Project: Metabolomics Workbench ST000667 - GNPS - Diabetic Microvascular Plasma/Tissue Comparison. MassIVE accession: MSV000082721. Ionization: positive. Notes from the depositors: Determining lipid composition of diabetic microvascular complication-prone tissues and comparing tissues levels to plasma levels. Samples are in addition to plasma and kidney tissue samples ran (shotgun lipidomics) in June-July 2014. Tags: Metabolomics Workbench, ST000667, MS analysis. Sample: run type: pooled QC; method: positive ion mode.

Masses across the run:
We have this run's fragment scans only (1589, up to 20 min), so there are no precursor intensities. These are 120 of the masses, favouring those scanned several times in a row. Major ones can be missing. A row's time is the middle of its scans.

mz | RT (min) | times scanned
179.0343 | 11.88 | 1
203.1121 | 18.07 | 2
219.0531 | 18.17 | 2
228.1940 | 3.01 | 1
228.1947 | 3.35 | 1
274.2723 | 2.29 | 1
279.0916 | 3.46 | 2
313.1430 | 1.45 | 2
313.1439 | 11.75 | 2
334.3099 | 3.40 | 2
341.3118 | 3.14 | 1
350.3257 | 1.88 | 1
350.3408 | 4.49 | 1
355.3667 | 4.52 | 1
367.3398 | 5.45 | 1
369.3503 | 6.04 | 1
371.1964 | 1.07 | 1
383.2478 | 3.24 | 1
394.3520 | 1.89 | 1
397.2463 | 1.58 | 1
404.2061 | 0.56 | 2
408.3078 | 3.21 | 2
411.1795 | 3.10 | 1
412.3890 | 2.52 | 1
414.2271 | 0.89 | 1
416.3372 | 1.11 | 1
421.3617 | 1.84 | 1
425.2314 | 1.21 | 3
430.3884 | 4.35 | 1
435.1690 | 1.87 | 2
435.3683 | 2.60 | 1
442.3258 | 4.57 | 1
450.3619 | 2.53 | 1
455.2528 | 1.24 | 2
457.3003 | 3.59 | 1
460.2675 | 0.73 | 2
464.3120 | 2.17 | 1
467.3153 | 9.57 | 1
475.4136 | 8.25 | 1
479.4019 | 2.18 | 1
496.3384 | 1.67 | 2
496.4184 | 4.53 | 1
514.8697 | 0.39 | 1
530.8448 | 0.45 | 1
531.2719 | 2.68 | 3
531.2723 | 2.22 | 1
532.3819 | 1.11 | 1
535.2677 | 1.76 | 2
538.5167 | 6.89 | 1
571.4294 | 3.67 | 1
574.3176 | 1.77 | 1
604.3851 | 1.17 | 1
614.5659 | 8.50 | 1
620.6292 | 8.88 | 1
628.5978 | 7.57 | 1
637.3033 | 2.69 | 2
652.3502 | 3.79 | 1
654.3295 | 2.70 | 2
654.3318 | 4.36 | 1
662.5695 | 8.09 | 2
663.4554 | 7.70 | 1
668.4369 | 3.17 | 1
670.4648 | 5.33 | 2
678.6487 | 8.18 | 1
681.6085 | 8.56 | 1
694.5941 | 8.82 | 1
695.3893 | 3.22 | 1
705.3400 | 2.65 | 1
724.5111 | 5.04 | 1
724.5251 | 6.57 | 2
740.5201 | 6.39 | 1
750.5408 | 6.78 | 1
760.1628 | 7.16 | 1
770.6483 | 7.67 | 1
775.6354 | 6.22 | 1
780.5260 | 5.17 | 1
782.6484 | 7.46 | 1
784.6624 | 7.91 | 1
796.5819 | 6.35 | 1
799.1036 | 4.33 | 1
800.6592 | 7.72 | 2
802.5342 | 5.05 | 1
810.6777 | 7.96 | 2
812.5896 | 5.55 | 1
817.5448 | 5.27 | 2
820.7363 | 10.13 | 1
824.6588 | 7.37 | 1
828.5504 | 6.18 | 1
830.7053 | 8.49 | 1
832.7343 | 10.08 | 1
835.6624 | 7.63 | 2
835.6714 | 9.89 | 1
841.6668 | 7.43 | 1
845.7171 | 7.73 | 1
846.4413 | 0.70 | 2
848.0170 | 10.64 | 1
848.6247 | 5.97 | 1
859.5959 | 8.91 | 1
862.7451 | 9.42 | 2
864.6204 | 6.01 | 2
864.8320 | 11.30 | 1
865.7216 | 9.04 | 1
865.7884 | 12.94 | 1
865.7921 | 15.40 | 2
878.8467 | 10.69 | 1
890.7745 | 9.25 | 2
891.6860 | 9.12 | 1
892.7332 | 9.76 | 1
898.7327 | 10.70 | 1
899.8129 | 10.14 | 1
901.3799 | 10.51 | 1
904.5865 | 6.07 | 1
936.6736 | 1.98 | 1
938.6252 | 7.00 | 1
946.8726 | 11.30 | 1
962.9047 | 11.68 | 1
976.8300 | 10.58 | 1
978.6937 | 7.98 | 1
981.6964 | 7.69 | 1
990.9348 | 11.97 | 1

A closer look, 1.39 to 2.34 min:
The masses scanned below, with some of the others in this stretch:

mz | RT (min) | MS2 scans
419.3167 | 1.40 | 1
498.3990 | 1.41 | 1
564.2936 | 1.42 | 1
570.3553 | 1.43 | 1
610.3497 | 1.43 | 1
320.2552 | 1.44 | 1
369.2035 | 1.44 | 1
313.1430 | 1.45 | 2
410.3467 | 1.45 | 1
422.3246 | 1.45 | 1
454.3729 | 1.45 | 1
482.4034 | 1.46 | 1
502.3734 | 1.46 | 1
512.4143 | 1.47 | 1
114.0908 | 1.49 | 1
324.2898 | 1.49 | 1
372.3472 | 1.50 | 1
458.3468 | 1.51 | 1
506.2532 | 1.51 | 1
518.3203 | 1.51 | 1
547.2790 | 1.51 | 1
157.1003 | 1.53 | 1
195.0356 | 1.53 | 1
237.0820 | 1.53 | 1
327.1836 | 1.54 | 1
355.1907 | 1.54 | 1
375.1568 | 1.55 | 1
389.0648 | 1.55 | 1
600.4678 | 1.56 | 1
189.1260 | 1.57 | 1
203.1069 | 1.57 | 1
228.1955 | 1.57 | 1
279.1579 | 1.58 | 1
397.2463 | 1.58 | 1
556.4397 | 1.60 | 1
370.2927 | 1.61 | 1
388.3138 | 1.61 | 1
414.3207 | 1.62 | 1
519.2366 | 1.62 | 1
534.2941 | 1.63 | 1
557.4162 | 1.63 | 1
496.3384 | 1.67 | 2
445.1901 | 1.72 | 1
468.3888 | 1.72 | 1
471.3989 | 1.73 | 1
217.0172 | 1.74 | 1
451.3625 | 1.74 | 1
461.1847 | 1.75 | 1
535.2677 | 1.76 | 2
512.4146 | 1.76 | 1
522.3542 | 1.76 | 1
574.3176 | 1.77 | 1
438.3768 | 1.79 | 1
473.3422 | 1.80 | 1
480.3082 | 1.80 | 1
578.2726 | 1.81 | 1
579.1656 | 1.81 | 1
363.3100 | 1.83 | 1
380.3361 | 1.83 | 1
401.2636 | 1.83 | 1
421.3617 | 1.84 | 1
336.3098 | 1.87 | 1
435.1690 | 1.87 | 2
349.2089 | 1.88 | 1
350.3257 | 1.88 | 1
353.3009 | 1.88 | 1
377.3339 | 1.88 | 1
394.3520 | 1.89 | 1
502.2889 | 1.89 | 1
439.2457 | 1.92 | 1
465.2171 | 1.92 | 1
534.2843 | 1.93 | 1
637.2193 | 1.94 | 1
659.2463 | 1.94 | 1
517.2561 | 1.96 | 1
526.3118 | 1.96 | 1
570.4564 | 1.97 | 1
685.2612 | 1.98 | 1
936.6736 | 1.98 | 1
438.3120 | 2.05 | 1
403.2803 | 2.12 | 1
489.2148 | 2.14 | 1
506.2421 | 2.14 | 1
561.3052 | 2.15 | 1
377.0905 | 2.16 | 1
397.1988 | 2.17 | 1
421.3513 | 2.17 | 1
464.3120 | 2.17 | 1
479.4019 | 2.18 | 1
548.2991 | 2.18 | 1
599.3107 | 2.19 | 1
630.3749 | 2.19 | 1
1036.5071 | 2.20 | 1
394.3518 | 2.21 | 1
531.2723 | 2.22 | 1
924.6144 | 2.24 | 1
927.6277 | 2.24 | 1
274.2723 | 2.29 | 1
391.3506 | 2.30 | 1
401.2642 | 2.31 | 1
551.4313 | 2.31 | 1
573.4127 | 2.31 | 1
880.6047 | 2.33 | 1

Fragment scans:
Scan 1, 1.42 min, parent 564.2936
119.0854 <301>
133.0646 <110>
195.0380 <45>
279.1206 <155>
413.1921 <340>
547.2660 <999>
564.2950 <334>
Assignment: Tentative composition C33H42NO7+.
Peaks:
  119.0854 = C9H11+
  133.0646 = C9H9O+
  279.1206 = C15H19O5+
  547.2660 = C33H39O7+ loss of NH3
  564.2950 = C33H42NO7+ precursor

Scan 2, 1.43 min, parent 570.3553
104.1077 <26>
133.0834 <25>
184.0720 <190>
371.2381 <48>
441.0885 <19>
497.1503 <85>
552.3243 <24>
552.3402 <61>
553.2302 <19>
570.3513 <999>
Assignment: Level 3: LPC 22:5 | C30H52NO7P | [M+H]+.
Peaks:
  104.1077 = C5H14NO+
  184.0720 = C5H15NO4P+
  552.3243 = C30H49O7P+•
  552.3402 = C30H51NO6P+ loss of H2O
  570.3513 = C30H53NO7P+ precursor

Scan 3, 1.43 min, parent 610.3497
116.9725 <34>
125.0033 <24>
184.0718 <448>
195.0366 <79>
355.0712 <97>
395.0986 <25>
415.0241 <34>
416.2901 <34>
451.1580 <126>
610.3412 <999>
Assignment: [M+H]+ of PC 24:6, C32H52NO8P (rule-based lipid annotation).
Peaks:
  116.9725 = C3H2O3P+
  184.0718 = C5H15NO4P+
  416.2901 = C22H43NO4P+

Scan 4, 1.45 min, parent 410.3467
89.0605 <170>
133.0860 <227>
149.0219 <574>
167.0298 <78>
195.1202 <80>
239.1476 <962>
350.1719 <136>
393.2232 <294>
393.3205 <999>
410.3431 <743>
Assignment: Neutral losses: NH3 to 393.3205. Fragments with one fitting formula: 89.0605 C4H9O2+. No formula scored well. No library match.

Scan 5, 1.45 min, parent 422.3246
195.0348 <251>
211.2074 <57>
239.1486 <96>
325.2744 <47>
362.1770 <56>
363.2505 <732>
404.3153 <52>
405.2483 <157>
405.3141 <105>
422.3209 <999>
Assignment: Tentative composition C23H45NNaO4+. This scan alone may not settle the call.
Peaks:
  325.2744 = C20H37O3+ loss of C3H8NNaO
  363.2505 = C20H36NaO4+ loss of C3H9N
  404.3153 = C23H43NNaO3+ loss of H2O
  422.3209 = C23H45NNaO4+ precursor

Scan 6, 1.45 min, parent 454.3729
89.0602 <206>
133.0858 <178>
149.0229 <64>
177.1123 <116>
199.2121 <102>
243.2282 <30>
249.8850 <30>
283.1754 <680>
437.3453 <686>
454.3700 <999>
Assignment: [M+NH4]+ of C23H48O7; a weak lead is CCCCCCCCCCCOCCOCCOCCOCCOCCOCCO or something close to it. Class: Organooxygen compounds.
Peaks:
  89.0602 = C4H9O2+
  133.0858 = C6H13O3+
  177.1123 = C8H17O4+
  283.1754 = C12H27O7+
  437.3453 = C23H49O7+ loss of NH3
  454.3700 = C23H52NO7+ precursor
Candidates for C23H48O7 [M+NH4]+, with the chance of each:
  0.39 CCCCCCCCCCCOCCOCCOCCOCCOCCOCCO
  0.03 CCCCCCCCCC(C)OCCOCCOCCOCCOCCOCCO (in silico)
  0.58 not listed

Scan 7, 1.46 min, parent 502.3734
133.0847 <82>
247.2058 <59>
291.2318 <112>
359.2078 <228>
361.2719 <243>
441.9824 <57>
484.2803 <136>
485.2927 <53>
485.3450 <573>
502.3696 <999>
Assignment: [M+NH4]+ of C27H48O7; a weak lead is CCCCCCCCCc1ccc(OCCOCCOCCOCCOCCOCCO)cc1 or something close to it.
Peaks:
  247.2058 = C17H27O+
  359.2078 = C18H31O7+
  485.3450 = C27H49O7+ loss of NH3
  502.3696 = C27H52NO7+ precursor
Candidates for C27H48O7 [M+NH4]+, with the chance of each:
  0.37 CCCCCCCCCc1ccc(OCCOCCOCCOCCOCCOCCO)cc1
  0.05 CCCCCCC(C)(C)c1ccc(OCCOCCOCCOCCOCCOCCO)cc1
  0.04 CCC(C)CCC(CC)c1ccc(OCCOCCOCCOCCOCCOCCO)cc1
  0.03 CCCCCC(C)(CC)c1ccc(OCCOCCOCCOCCOCCOCCO)cc1
  0.51 not listed

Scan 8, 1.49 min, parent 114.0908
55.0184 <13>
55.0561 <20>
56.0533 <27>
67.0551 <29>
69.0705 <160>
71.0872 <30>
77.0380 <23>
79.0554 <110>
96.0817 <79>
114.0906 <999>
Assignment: Ion C6H12NO+, likely [M+H]+ of C6H11NO; structure open. This scan alone may not settle the call.
Peaks:
  55.0184 = C3H3O+ loss of C3H9N
  67.0551 = C5H7+ loss of CH5NO
  69.0705 = C5H9+ loss of CH3NO
  96.0817 = C6H10N+ loss of H2O
  114.0906 = C6H12NO+ precursor
Candidates, with the chance of each:
  0.37 Caprolactam, OC1=NCCCCC1 as [M+H]+
  0.15 Aminocaproic acid, NCCCCCC(=O)O as [M+H-H2O]+
  0.04 Cyclohexanone oxime, ON=C1CCCCC1 as [M+H]+
  0.44 not listed

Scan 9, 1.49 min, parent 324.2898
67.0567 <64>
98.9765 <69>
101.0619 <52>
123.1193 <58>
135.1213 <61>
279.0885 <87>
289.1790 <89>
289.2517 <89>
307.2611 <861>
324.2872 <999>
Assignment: Tentative composition C20H38NO2+.
Peaks:
  289.2517 = C20H33O+ loss of H2O + NH3
  307.2611 = C20H35O2+ loss of NH3
  324.2872 = C20H38NO2+ precursor

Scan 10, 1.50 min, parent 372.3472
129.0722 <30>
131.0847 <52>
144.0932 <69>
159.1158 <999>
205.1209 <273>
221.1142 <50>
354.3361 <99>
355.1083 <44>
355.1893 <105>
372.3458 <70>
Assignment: Composition C22H46NO3+; not identified further.
Peaks:
  131.0847 = C10H11+
  159.1158 = C12H15+
  354.3361 = C22H44NO2+ loss of H2O
  372.3458 = C22H46NO3+ precursor

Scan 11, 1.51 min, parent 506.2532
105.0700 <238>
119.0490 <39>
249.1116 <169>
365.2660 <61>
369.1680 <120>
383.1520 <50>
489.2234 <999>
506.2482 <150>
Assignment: Tentative composition C30H36NO6+.
Peaks:
  105.0700 = C8H9+
  249.1116 = C14H17O4+
  369.1680 = C22H25O5+
  489.2234 = C30H33O6+ loss of NH3
  506.2482 = C30H36NO6+ precursor

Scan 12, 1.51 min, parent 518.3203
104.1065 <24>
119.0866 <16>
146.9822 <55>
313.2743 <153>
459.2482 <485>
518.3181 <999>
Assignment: Tentatively the lipid LPC 16:0 (C24H50NO7P, [M+Na]+).
Peaks:
  104.1065 = C5H14NO+
  146.9822 = C2H5NaO4P+
  313.2743 = C19H37O3+
  459.2482 = C21H41NaO7P+ loss of C3H9N
  518.3181 = C24H50NNaO7P+ precursor

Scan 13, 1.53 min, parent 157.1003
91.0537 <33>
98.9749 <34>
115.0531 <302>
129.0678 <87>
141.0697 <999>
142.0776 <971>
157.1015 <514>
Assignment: Composition C12H13+; not identified further.
Peaks:
  115.0531 = C9H7+ loss of C3H6
  141.0697 = C11H9+ loss of CH4
  142.0776 = C11H10+•
  157.1015 = C12H13+ precursor

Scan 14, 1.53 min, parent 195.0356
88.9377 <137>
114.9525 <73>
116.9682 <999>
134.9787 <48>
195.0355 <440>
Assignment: Likely inorganic or metal-containing ion.

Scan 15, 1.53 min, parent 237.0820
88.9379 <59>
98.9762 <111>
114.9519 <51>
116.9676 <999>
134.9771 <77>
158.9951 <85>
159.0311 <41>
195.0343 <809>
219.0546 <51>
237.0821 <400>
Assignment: Likely inorganic or metal-containing ion.

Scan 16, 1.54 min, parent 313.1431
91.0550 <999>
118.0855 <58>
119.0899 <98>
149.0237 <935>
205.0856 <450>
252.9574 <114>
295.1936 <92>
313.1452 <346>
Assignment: Likely Benzyl butyl phthalate, CCCCOC(=O)c1ccccc1C(=O)OCc1ccccc1 or a close isomer (C19H20O4, [M+H]+). Class: Benzene and substituted derivatives.
Peaks:
  91.0550 = C7H7+
  149.0237 = C8H5O3+
  205.0856 = C12H13O3+
  313.1452 = C19H21O4+ precursor
Candidates for C19H20O4 [M+H]+, with the chance of each:
  0.44 Benzyl butyl phthalate, CCCCOC(=O)c1ccccc1C(=O)OCc1ccccc1
  0.56 not listed

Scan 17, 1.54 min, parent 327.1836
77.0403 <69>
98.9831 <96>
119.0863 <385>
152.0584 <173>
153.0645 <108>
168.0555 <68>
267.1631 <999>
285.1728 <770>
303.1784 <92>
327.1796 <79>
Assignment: Neutral losses: C2H2O to 285.1728, C2H4O2 to 267.1631. Fragments with one fitting formula: 119.0863 C9H11+. No formula scored well. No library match.

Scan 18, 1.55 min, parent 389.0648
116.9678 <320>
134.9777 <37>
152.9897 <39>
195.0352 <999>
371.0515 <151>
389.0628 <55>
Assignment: The ion at 195.0352 would be the monomer if this is a proton-bound dimer. Ranked ion formulas (unconfirmed): C13H18N4O6PS+, score 0.09. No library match.

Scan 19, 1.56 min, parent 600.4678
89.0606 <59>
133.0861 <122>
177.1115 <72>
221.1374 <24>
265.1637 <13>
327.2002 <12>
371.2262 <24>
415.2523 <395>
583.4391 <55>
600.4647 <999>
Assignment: Likely Polidocanol, CCCCCCCCCCCCOCCOCCOCCOCCOCCOCCOCCOCCOCCO or a close isomer (C30H62O10, [M+NH4]+).
Peaks:
  89.0606 = C4H9O2+
  133.0861 = C6H13O3+
  177.1115 = C8H17O4+
  221.1374 = C10H21O5+
  371.2262 = C16H35O9+
  415.2523 = C18H39O10+
  583.4391 = C30H63O10+ loss of NH3
  600.4647 = C30H66NO10+ precursor

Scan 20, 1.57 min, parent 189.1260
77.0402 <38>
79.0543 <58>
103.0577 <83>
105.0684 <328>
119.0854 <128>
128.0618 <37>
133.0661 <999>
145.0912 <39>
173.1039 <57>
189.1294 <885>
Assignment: Fragments with one fitting formula: 119.0854 C9H11+, 79.0543 C6H7+. No formula scored well. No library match.

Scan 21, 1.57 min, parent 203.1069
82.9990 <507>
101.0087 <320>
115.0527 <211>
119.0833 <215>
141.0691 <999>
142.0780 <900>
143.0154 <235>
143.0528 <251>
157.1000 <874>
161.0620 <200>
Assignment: Tentative composition C13H15O2+. This spectrum alone may not be enough to confirm it.
Peaks:
  141.0691 = C11H9+ loss of C2H6O2
  142.0780 = C11H10+•
  157.1000 = C12H13+ loss of CH2O2

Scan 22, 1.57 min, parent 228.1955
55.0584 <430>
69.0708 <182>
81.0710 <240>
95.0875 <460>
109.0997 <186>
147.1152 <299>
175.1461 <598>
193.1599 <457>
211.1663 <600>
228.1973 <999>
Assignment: Tentative composition C13H26NO2+. This spectrum alone may not be enough to confirm it.

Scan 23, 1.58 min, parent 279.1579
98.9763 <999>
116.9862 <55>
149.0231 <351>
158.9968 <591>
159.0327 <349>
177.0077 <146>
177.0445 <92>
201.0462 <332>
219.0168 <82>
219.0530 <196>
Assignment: Likely calcium adduct ion: CaC10H27N2O4+.

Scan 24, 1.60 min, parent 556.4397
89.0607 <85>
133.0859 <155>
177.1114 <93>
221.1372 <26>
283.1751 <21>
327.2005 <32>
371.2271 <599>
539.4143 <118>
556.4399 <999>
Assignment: Likely Octaethylene glycol monododecyl ether, CCCCCCCCCCCCOCCOCCOCCOCCOCCOCCOCCOCCO or a close isomer (C28H58O9, [M+NH4]+).
Peaks:
  89.0607 = C4H9O2+
  133.0859 = C6H13O3+
  177.1114 = C8H17O4+
  221.1372 = C10H21O5+
  327.2005 = C14H31O8+
  371.2271 = C16H35O9+
  539.4143 = C28H59O9+ loss of NH3
  556.4399 = C28H62NO9+ precursor

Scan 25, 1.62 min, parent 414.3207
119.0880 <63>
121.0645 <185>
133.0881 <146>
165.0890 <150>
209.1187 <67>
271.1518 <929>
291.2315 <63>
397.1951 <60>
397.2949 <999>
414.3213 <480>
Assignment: Ion C23H44NO5+, likely [M+NH4]+ of C23H40O5; structure open.
Peaks:
  121.0645 = C8H9O+
  271.1518 = C14H23O5+
  397.2949 = C23H41O5+ loss of NH3
  414.3213 = C23H44NO5+ precursor

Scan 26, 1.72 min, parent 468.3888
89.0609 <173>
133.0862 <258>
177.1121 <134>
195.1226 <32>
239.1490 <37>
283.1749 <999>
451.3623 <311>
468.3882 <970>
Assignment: [M+NH4]+ of C24H50O7; a weak lead is Hexaethylene glycol monododecyl ether, CCCCCCCCCCCCOCCOCCOCCOCCOCCOCCO or something close to it. Class: Organooxygen compounds.
Peaks:
  283.1749 = C12H27O7+
  451.3623 = C24H51O7+ loss of NH3
  468.3882 = C24H54NO7+ precursor
Candidates for C24H50O7 [M+NH4]+, with the chance of each:
  0.32 Hexaethylene glycol monododecyl ether, CCCCCCCCCCCCOCCOCCOCCOCCOCCOCCO
  0.04 CCCCCCCCCCC(C)OCCOCCOCCOCCOCCOCCO (in silico)
  0.03 CCCCCCCC(CCCC)OCCOCCOCCOCCOCCOCCO
  0.61 not listed

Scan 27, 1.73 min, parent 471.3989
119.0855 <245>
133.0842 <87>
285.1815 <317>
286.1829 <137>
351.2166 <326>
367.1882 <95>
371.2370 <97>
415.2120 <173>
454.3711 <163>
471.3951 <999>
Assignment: Fragments with one fitting formula: 119.0855 C9H11+. No formula scored well. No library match.

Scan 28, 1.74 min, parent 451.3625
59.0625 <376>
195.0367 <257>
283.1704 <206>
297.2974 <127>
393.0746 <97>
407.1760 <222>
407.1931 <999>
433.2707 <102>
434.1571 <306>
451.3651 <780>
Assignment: Comes out with scan 26, and the two masses fit one molecule, C24H50O7, as [M+NH4]+ there and [M+H]+ here. So this ion is probably C24H51O7+.

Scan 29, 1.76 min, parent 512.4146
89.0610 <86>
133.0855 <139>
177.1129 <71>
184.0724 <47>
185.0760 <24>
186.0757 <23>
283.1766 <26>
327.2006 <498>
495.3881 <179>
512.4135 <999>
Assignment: Ion C26H58NO8+, likely [M+NH4]+ of C26H54O8; structure open. Class: Organooxygen compounds.
Peaks:
  133.0855 = C6H13O3+
  177.1129 = C8H17O4+
  186.0757 = C8H12NO4+
  283.1766 = C12H27O7+
  327.2006 = C14H31O8+
  495.3881 = C26H55O8+ loss of NH3
  512.4135 = C26H58NO8+ precursor
Candidates for C26H54O8 [M+NH4]+, with the chance of each:
  0.18 Dodecylheptaglycol, CCCCCCCCCCCCOCCOCCOCCOCCOCCOCCOCCO
  0.07 CCCCCCCCCCC(C)OCCOCCOCCOCCOCCOCCOCCO (in silico)
  0.06 CCCCCCCC(CCCC)OCCOCCOCCOCCOCCOCCOCCO
  0.69 not listed

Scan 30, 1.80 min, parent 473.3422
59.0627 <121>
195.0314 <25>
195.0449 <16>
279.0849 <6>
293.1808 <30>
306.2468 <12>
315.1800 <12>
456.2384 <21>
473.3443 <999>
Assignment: Comes out with scan 26, and together they fit one molecule, C24H50O7, as [M+NH4]+ there and [M+Na]+ here. So this ion is probably C24H50NaO7+.

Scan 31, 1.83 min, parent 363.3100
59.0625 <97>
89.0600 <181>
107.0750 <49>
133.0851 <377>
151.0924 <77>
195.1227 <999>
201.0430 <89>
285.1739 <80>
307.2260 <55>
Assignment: Ion C20H43O5+, likely [M+H]+ of C20H42O5; structure open. Class: Organooxygen compounds.
Peaks:
  195.1227 = C8H19O5+
Candidates for C20H42O5 [M+H]+, with the chance of each:
  0.46 3,6,9,12-Tetraoxatetracosan-1-ol, CCCCCCCCCCCCOCCOCCOCCOCCO
  0.07 2-[2-[2-(2-dodecan-2-yloxyethoxy)ethoxy]ethoxy]ethanol, CCCCCCCCCCC(C)OCCOCCOCCOCCO
  0.47 not listed

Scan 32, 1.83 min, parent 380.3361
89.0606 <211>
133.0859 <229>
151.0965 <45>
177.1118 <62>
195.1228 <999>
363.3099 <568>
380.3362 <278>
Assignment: Appears at about the same time as scan 31, and the two masses fit one molecule, C20H42O5, as [M+H]+ there and [M+NH4]+ here. Likely 3,6,9,12-Tetraoxatetracosan-1-ol, CCCCCCCCCCCCOCCOCCOCCOCCO or a close isomer (C20H42O5, [M+NH4]+). Class: Organooxygen compounds.
Peaks:
  151.0965 = C6H15O4+
  195.1228 = C8H19O5+
  363.3099 = C20H43O5+ loss of NH3
  380.3362 = C20H46NO5+ precursor

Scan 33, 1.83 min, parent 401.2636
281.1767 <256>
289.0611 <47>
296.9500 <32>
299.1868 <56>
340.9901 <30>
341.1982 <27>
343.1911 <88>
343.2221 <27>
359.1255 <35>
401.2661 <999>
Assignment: Elutes with scan 32, and the two masses fit one molecule, C20H42O5, as [M+NH4]+ there and [M+K]+ here. That would make the ion C20H42KO5+.

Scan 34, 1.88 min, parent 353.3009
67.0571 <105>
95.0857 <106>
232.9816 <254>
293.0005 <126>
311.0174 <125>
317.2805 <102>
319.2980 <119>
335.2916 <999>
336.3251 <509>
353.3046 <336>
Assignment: Neutral losses: H2O to 335.2916, 2 H2O to 317.2805. Fragments with one fitting formula: 95.0857 C7H11+. No formula scored well. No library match.

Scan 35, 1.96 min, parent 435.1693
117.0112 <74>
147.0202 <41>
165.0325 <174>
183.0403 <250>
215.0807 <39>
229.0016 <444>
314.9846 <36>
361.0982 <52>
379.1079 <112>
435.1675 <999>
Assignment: Ion C19H33O7P2+, likely [M+H]+ of C19H32O7P2; structure open. Class: Benzene and substituted derivatives.
Peaks:
  147.0202 = C5H8O3P+
  229.0016 = C5H11O6P2+
  361.0982 = C15H23O6P2+ loss of C4H10O
  379.1079 = C15H25O7P2+ loss of C4H8
  435.1675 = C19H33O7P2+ precursor
Candidates for C19H32O7P2 [M+H]+, with the chance of each:
  0.20 CC(C)(C)c1ccc(OP2OCC(CO)(COP(O)O)CO2)c(C(C)(C)C)c1 (in silico)
  0.80 not listed

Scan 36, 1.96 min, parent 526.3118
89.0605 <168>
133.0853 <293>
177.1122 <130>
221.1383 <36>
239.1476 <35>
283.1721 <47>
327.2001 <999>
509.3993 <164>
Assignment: Tentative composition C24H49NO9P+.

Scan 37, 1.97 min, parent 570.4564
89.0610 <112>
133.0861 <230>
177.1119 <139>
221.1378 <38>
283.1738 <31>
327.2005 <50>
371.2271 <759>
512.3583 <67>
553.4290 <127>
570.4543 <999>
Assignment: Ion C29H64NO9+, likely [M+NH4]+ of C29H60O9; structure open.
Peaks:
  133.0861 = C6H13O3+
  177.1119 = C8H17O4+
  221.1378 = C10H21O5+
  283.1738 = C12H27O7+
  327.2005 = C14H31O8+
  371.2271 = C16H35O9+
  553.4290 = C29H61O9+ loss of NH3
  570.4543 = C29H64NO9+ precursor
Candidates for C29H60O9 [M+NH4]+, with the chance of each:
  0.23 CCCCCCCCCCCC(C)OCCOCCOCCOCCOCCOCCOCCOCCO
  0.06 CCCCCCCCCCCCCOCCOCCOCCOCCOCCOCCOCCOCCO
  0.03 CCCCCCC(CCCCCC)OCCOCCOCCOCCOCCOCCOCCOCCO (in silico)
  0.68 not listed

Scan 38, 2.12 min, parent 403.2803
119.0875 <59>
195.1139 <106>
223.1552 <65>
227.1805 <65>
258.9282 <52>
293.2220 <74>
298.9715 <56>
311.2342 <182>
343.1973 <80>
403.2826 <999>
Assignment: Tentative composition C25H39O4+. This scan alone may not settle the call.

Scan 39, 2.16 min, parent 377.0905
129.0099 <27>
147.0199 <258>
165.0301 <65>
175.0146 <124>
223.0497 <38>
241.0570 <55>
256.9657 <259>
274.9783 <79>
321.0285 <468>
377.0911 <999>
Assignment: Likely iron adduct ion: FeC17H23NO5+.

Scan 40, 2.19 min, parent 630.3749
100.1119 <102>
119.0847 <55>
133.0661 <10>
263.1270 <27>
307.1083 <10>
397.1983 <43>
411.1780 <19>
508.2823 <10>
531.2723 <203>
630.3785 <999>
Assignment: Fragments with one fitting formula: 100.1119 C6H14N+. Ranked ion formulas (unconfirmed): C32H57NO9P+, score 0.27. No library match.

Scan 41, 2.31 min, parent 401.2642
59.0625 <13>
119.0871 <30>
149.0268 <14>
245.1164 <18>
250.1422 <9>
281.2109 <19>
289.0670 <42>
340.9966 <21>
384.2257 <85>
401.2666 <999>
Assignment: Composition C23H38NaO4+; not identified further. This ion alone may not settle the call.

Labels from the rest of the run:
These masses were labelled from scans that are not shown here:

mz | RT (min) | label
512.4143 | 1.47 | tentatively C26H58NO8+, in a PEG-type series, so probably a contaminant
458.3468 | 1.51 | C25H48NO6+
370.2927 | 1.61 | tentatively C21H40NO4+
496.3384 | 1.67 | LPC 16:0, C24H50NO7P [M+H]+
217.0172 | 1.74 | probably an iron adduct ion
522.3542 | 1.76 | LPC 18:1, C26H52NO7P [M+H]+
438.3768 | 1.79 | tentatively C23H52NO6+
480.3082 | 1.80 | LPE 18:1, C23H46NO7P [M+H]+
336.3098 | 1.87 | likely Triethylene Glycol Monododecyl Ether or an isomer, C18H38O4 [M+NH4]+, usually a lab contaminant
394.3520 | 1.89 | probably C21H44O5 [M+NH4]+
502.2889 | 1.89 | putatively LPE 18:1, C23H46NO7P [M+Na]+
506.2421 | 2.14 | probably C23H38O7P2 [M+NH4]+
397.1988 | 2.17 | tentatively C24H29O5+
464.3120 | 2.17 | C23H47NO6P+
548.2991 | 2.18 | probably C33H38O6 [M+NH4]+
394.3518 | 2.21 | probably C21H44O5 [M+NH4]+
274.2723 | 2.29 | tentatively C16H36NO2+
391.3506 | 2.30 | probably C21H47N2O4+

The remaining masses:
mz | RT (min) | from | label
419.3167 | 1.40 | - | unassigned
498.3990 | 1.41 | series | likely an ethoxylated polymer, in a series 44.026 Da apart in neutral mass
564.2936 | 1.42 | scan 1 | tentatively C33H42NO7+
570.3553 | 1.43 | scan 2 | LPC 22:5, C30H52NO7P [M+H]+
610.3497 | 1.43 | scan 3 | PC 24:6, C32H52NO8P [M+H]+
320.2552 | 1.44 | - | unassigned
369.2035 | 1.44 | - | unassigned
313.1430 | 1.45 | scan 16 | likely Benzyl butyl phthalate or an isomer, C19H20O4 [M+H]+, usually a lab contaminant
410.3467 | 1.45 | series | likely an ethoxylated polymer, in a series 44.026 Da apart in neutral mass
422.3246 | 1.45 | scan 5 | tentatively C23H45NNaO4+
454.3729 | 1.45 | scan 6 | tentatively CCCCCCCCCCCOCCOCCOCCOCCOCCOCCO or an isomer, C23H48O7 [M+NH4]+, usually a lab contaminant
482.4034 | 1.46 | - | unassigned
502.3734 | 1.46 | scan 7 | tentatively CCCCCCCCCc1ccc(OCCOCCOCCOCCOCCOCCO)cc1 or an isomer, C27H48O7 [M+NH4]+, usually a lab contaminant
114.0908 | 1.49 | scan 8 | probably C6H11NO [M+H]+
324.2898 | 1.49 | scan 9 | tentatively C20H38NO2+
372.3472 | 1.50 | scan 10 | C22H46NO3+
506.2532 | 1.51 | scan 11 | tentatively C30H36NO6+
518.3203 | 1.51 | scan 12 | tentatively LPC 16:0, C24H50NO7P [M+Na]+
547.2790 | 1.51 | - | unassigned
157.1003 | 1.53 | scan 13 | C12H13+
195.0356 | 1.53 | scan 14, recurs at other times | probably an inorganic or metal-containing ion (perhaps background, or a peak's tail)
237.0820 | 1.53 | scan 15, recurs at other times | probably an inorganic or metal-containing ion (perhaps background, or a peak's tail)
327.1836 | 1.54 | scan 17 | unassigned
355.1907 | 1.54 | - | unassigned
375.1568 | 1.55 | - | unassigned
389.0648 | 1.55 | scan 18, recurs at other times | unassigned (perhaps background, or a peak's tail)
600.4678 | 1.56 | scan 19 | likely Polidocanol or an isomer, C30H62O10 [M+NH4]+, usually a lab contaminant
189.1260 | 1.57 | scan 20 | unassigned
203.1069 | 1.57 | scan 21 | tentatively C13H15O2+
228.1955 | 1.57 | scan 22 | tentatively C13H26NO2+
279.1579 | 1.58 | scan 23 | probably a calcium adduct ion
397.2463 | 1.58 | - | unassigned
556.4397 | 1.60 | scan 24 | likely Octaethylene glycol monododecyl ether or an isomer, C28H58O9 [M+NH4]+, usually a lab contaminant
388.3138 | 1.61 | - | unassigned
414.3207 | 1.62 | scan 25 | probably C23H40O5 [M+NH4]+
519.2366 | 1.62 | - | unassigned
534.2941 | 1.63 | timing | probably [M+K]+ of the molecule that gives 496.3384 (LPC 16:0)
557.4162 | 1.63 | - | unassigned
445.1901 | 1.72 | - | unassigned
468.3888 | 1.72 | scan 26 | tentatively Hexaethylene glycol monododecyl ether or an isomer, C24H50O7 [M+NH4]+, usually a lab contaminant
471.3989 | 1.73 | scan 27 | unassigned
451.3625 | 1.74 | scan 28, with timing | probably [M+H]+ of the molecule that gives 468.3888 (tentatively Hexaethylene glycol monododecyl ether or an isomer), usually a lab contaminant
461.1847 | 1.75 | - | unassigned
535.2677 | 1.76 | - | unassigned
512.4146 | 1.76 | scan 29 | probably C26H54O8 [M+NH4]+, in a PEG-type series, so probably a contaminant
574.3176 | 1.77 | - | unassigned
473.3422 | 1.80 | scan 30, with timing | probably [M+Na]+ of the molecule that gives 468.3888 (tentatively Hexaethylene glycol monododecyl ether or an isomer), usually a lab contaminant
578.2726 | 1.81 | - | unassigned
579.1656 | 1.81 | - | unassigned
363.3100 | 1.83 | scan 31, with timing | probably [M+H]+ of the molecule that gives 380.3361 (likely 3,6,9,12-Tetraoxatetracosan-1-ol or an isomer), usually a lab contaminant
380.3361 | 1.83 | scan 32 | likely 3,6,9,12-Tetraoxatetracosan-1-ol or an isomer, C20H42O5 [M+NH4]+, usually a lab contaminant
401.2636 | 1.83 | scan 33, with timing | probably [M+K]+ of the molecule that gives 380.3361 (likely 3,6,9,12-Tetraoxatetracosan-1-ol or an isomer), usually a lab contaminant
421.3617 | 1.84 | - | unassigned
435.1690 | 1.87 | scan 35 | probably C19H32O7P2 [M+H]+
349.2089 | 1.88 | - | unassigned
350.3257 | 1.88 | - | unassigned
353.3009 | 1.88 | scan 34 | unassigned
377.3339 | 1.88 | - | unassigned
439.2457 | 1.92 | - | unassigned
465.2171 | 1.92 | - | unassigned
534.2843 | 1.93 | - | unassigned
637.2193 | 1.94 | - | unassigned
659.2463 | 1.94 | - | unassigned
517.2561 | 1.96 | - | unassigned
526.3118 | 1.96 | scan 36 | tentatively C24H49NO9P+
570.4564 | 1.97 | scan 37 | probably C29H60O9 [M+NH4]+
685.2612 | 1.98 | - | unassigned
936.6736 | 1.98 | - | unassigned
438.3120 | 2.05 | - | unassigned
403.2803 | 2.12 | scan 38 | tentatively C25H39O4+
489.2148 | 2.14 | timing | probably [M+H]+ of the molecule that gives 506.2421 (C23H38O7P2)
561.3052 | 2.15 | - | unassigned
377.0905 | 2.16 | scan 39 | probably an iron adduct ion
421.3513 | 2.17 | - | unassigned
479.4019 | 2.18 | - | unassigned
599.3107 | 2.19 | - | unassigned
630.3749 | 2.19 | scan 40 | unassigned
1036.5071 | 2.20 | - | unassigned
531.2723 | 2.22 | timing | probably [M+H]+ of the molecule that gives 548.2991 (C33H38O6)
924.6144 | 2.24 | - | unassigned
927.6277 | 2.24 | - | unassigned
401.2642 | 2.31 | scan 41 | probably C23H38NaO4+
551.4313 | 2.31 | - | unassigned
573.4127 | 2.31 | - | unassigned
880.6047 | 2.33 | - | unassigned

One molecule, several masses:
- At 1.67 min, 2 masses probably come from one molecule, LPC 16:0 (C24H50NO7P): 496.3384 [M+H]+ and 534.2941 [M+K]+.
- At 1.72 min, 3 masses probably come from one molecule, tentatively Hexaethylene glycol monododecyl ether or an isomer (C24H50O7), usually a lab contaminant: 468.3888 [M+NH4]+, 451.3625 [M+H]+ and 473.3422 [M+Na]+.
- At 1.83 min, 3 masses probably come from one molecule, likely 3,6,9,12-Tetraoxatetracosan-1-ol or an isomer (C20H42O5), usually a lab contaminant: 380.3361 [M+NH4]+, 363.3100 [M+H]+ and 401.2636 [M+K]+.
- At 2.14 min, 2 masses probably come from one molecule, C23H38O7P2: 506.2421 [M+NH4]+ and 489.2148 [M+H]+.
- At 2.18 min, 2 masses probably come from one molecule, C33H38O6: 548.2991 [M+NH4]+ and 531.2723 [M+H]+.